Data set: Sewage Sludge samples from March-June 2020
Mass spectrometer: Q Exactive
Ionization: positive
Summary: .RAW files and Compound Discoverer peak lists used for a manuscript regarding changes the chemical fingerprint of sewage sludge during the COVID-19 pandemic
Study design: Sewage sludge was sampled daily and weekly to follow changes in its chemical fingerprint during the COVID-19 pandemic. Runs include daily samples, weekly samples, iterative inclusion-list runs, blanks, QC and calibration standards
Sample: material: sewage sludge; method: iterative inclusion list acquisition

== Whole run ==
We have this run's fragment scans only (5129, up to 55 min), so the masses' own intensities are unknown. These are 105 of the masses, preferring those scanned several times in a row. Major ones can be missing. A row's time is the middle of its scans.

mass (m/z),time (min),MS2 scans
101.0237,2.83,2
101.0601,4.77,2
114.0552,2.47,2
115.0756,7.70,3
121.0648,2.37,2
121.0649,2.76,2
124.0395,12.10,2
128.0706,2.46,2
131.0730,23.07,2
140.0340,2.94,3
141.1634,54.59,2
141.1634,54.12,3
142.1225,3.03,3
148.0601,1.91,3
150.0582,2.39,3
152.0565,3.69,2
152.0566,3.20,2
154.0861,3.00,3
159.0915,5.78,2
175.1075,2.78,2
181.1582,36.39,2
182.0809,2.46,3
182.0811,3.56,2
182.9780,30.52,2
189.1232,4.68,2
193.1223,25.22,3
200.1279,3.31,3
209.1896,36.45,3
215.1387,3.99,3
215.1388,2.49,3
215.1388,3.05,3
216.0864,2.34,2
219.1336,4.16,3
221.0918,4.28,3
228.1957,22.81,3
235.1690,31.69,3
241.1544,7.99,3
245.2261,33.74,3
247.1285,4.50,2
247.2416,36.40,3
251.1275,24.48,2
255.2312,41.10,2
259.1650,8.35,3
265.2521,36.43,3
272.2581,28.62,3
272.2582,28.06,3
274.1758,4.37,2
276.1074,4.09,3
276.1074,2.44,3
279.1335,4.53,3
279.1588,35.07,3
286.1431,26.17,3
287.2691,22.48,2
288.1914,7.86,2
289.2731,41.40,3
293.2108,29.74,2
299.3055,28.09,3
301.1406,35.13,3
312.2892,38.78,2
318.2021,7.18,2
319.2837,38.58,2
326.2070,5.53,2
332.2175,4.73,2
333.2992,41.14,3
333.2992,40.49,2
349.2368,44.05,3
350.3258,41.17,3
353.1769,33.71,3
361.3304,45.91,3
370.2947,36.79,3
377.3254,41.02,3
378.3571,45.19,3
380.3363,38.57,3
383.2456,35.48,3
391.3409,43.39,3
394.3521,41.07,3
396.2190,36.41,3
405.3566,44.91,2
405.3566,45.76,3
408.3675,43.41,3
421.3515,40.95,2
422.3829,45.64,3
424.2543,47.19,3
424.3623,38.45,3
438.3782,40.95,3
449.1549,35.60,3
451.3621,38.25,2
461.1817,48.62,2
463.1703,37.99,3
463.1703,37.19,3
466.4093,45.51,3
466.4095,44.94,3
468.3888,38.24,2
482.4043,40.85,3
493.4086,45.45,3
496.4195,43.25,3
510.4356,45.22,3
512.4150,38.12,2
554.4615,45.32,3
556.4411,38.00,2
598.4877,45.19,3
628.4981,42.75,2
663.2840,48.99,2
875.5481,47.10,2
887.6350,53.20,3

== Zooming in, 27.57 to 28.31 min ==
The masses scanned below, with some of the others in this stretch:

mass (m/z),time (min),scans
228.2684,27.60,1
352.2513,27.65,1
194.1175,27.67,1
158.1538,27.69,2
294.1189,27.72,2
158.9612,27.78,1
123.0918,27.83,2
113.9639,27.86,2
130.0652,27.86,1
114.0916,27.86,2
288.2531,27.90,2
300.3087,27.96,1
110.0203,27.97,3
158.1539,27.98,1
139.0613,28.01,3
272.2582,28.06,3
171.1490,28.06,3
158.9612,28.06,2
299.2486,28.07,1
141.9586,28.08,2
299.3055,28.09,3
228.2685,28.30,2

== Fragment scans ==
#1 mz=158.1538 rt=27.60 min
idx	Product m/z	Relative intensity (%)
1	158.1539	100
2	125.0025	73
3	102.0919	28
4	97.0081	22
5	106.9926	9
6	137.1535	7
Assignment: C9H20NO+; most likely C9H19NO as [M+H]+. No structure assigned.

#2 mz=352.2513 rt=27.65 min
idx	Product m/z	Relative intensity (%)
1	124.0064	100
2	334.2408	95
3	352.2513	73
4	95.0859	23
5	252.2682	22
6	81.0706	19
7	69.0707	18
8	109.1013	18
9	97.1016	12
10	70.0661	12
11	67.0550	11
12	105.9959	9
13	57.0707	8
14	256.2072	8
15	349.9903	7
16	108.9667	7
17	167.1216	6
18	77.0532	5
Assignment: C17H38NO4S+; most likely C17H37NO4S as [M+H]+. No structure assigned. Estimated probability 0.97. Class: Organic sulfonic acids and derivatives.
Peaks: 57.0707: C4H9+; 67.0550: C5H7+; 69.0707: C5H9+; 70.0661: C4H8N+; 81.0706: C6H9+; 95.0859: C7H11+; 97.1016: C7H13+; 105.9959: C2H4NO2S+; 109.1013: C8H13+; 124.0064: C2H6NO3S+; 352.2513: precursor

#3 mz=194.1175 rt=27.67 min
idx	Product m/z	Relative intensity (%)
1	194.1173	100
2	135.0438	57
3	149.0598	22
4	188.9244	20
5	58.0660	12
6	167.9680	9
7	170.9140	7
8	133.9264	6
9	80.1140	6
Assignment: Tentatively (4-carboxyphenyl)methyl-trimethylazanium, C[N+](C)(C)Cc1ccc(C(=O)O)cc1 (C11H16NO2, [M]+). Estimated probability 0.64.
Possible structures for C11H16NO2 [M]+ (probability): 0.64 (4-carboxyphenyl)methyl-trimethylazanium, C[N+](C)(C)Cc1ccc(C(=O)O)cc1; 0.03 (3-carboxyphenyl)methyl-trimethylazanium, C[N+](C)(C)Cc1cccc(C(=O)O)c1; 0.33 none of these
Peaks: 58.0660: C3H8N+; 135.0438: C8H7O2+ (loss of C3H9N); 149.0598: C9H9O2+ (loss of C2H7N); 194.1173: precursor

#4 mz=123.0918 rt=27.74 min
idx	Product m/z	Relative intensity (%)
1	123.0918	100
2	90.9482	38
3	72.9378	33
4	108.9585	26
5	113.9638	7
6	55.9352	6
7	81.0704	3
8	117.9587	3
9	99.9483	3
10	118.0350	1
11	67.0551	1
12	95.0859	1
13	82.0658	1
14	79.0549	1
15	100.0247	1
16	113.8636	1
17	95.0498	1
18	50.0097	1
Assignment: Reads as inorganic or metal-containing ion. This scan alone may not settle the call. Estimated probability 0.78.

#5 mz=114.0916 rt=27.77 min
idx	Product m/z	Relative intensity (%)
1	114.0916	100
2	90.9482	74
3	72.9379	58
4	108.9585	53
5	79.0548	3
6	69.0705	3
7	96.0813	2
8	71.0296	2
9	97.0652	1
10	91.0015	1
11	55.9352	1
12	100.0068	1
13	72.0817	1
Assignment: Best ion formula, uncertain: C6H12NO+. Some main peaks are unassigned, so the spectrum may be mixed.

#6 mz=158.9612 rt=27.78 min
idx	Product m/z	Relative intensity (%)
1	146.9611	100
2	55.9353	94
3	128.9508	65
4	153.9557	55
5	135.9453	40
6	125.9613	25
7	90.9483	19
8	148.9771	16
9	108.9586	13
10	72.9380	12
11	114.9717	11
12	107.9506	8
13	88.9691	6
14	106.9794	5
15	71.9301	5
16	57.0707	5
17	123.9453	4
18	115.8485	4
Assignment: Reads as inorganic or metal-containing ion. Estimated probability 0.80.

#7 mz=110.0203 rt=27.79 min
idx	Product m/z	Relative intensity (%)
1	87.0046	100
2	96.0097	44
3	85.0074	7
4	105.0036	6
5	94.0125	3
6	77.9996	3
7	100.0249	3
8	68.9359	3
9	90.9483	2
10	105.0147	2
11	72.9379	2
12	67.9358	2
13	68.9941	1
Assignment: Reads as inorganic or metal-containing ion. Estimated probability 0.92.

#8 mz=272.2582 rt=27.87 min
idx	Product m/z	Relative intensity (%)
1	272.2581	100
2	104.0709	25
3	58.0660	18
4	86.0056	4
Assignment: C16H34NO2+; most likely C16H33NO2 as [M+H]+. No structure assigned. Estimated probability 0.81. Class: Carboxylic acids and derivatives.
Possible structures for C16H33NO2 [M+H]+ (probability): 0.12 dodecyl 2-(dimethylamino)acetate, CCCCCCCCCCCCOC(=O)CN(C)C; 0.08 2-(Dodecyldimethylammonio)acetate, CCCCCCCCCCCC[N+](C)(C)CC(=O)[O-]; 0.05 dodecyl 2-amino-2-methylpropanoate, CCCCCCCCCCCCOC(=O)C(C)(C)N; 0.75 none of these
Peaks: 58.0660: C3H8N+; 104.0709: C4H10NO2+; 272.2581: precursor

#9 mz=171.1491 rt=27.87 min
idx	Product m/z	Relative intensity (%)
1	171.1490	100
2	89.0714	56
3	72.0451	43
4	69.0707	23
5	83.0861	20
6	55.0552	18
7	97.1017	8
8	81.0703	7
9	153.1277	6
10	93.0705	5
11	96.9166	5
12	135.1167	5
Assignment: Tentatively 3-Cyclohexyl-1,1-dimethylurea, CN(C)C(=O)NC1CCCCC1 (C9H18N2O, [M+H]+). Estimated probability 0.61.
Possible structures for C9H18N2O [M+H]+ (probability): 0.61 3-Cyclohexyl-1,1-dimethylurea, CN(C)C(=O)NC1CCCCC1; 0.39 none of these
Peaks: 55.0552: C4H7+; 69.0707: C5H9+; 72.0451: C3H6NO+ (loss of C6H13N); 81.0703: C6H9+ (loss of C3H10N2O); 83.0861: C6H11+ (loss of C3H8N2O); 89.0714: C3H9N2O+ (loss of C6H10); 93.0705: C7H9+; 97.1017: C7H13+ (loss of C2H6N2O); 171.1490: precursor

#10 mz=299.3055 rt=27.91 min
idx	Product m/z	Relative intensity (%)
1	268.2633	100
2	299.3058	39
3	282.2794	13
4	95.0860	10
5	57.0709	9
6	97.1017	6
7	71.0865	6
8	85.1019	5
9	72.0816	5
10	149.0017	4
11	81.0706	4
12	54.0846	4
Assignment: Tentatively N-[3-(methylamino)propyl]tetradecanamide, CCCCCCCCCCCCCC(=O)NCCCNC or a related isomer (C18H38N2O, [M+H]+). Estimated probability 0.65.
Peaks: 57.0709: C4H9+; 71.0865: C5H11+; 72.0816: C4H10N+; 85.1019: C6H13+; 95.0860: C7H11+; 97.1017: C7H13+; 268.2633: C17H34NO+ (loss of CH5N); 282.2794: C18H36NO+ (loss of NH3); 299.3058: precursor

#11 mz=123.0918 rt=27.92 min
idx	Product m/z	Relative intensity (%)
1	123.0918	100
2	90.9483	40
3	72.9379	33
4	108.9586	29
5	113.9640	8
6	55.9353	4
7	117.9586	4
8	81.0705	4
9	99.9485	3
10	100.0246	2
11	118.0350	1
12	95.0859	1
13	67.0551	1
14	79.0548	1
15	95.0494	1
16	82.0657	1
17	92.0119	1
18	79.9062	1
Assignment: Reads as inorganic or metal-containing ion. This scan alone may not settle the call. Estimated probability 0.78.

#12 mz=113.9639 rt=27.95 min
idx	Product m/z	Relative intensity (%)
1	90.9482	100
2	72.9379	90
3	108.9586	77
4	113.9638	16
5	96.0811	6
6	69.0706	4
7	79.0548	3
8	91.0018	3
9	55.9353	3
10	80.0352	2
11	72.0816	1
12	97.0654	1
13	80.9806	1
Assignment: Reads as iron adduct ion (FeC2H4NO+). Estimated probability 0.97.

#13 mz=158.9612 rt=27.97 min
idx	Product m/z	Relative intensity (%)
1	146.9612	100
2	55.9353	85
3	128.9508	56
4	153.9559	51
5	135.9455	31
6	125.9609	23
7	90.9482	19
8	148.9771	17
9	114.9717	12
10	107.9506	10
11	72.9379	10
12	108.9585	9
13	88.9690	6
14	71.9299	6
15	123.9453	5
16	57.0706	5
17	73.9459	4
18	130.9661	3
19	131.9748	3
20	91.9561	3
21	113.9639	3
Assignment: Reads as inorganic or metal-containing ion. Estimated probability 0.80.

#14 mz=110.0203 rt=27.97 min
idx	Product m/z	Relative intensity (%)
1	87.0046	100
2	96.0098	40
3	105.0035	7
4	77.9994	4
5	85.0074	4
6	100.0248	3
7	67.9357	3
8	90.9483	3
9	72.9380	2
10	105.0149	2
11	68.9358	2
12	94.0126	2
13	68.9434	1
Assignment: Reads as inorganic or metal-containing ion. Estimated probability 0.92.

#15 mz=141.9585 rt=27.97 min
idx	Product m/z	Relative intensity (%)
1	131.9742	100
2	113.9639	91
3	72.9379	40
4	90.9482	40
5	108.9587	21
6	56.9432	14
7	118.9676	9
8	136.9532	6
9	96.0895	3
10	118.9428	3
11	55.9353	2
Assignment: Reads as inorganic or metal-containing ion. Estimated probability 0.80.

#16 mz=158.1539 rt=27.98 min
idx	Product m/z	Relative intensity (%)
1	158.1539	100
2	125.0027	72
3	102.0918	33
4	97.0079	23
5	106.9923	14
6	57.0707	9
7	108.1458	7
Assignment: C9H20NO+; most likely C9H19NO as [M+H]+. No structure assigned.

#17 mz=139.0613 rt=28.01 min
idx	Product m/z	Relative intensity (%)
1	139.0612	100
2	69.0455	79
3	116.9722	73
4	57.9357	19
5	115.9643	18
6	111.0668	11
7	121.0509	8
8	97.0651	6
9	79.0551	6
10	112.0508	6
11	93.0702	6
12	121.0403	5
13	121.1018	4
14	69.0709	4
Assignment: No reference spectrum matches. Formula: undetermined. Neutral losses: H2O to 121.0509, CO to 111.0668. By mass alone: 121.0509 C5H5N4+, 112.0508 C4H6N3O+, 111.0668 C4H7N4+, 97.0651 C6H9O+, 93.0702 C7H9+.

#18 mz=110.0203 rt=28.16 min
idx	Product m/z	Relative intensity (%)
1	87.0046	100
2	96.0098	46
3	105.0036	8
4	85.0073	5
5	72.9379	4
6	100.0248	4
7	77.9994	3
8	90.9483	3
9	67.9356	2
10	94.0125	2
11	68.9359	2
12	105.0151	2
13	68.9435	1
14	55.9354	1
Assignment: Reads as inorganic or metal-containing ion. Estimated probability 0.92.

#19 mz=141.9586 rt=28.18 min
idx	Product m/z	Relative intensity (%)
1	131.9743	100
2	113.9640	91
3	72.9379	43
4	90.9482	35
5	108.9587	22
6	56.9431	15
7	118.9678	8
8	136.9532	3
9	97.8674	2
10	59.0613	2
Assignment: Reads as inorganic or metal-containing ion. Estimated probability 0.80.

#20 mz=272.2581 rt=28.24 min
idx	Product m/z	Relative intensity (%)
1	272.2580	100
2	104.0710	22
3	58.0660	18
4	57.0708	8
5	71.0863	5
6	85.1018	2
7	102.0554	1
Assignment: Likely 2-(Dodecyldimethylammonio)acetate, CCCCCCCCCCCC[N+](C)(C)CC(=O)[O-] or a close isomer (C16H33NO2, [M+H]+). Estimated probability 0.82. Class: Carboxylic acids and derivatives.
Peaks: 57.0708: C4H9+; 58.0660: C3H8N+; 71.0863: C5H11+; 85.1018: C6H13+; 104.0710: C4H10NO2+; 272.2580: precursor

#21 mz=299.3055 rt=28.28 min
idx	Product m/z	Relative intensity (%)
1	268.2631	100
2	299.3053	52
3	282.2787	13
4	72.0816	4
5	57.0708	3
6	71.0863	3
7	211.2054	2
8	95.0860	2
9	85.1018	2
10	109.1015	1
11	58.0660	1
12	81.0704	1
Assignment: Ion formula C18H39N2O+; adduct and structure open.

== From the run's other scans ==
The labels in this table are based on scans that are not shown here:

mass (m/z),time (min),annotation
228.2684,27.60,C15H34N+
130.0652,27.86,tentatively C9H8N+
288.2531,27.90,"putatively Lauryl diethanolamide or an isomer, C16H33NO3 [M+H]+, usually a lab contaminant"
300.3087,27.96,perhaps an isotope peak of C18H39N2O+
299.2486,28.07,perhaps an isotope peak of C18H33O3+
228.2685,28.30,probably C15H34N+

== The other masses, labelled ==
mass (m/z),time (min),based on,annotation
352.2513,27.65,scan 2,probably C17H37NO4S [M+H]+
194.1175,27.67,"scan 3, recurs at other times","tentatively (4-carboxyphenyl)methyl-trimethylazanium, C11H16NO2 [M]+, usually a lab contaminant (perhaps background, or a peak's tail)"
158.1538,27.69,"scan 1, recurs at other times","probably C9H19NO [M+H]+ (perhaps background, or a peak's tail)"
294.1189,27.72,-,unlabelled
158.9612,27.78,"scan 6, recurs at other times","probably an inorganic or metal-containing ion (perhaps background, or a peak's tail)"
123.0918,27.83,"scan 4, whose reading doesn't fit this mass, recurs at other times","unlabelled (perhaps background, or a peak's tail)"
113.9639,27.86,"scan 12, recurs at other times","probably an iron adduct ion (perhaps background, or a peak's tail)"
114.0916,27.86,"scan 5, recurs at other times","tentatively C6H12NO+ (the spectrum may be mixed) (perhaps background, or a peak's tail)"
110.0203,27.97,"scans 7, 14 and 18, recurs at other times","probably an inorganic or metal-containing ion (perhaps background, or a peak's tail)"
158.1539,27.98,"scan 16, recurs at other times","probably C9H19NO [M+H]+ (perhaps background, or a peak's tail)"
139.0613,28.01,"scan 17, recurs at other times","unlabelled (perhaps background, or a peak's tail)"
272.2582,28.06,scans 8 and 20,"likely 2-(Dodecyldimethylammonio)acetate or an isomer, C16H33NO2 [M+H]+, usually a lab contaminant"
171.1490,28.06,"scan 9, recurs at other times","tentatively 3-Cyclohexyl-1,1-dimethylurea, C9H18N2O [M+H]+ (perhaps background, or a peak's tail)"
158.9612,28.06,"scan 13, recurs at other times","probably an inorganic or metal-containing ion (perhaps background, or a peak's tail)"
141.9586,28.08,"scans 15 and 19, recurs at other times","probably an inorganic or metal-containing ion (perhaps background, or a peak's tail)"
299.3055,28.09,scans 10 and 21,"tentatively N-[3-(methylamino)propyl]tetradecanamide or an isomer, C18H38N2O [M+H]+, usually a lab contaminant"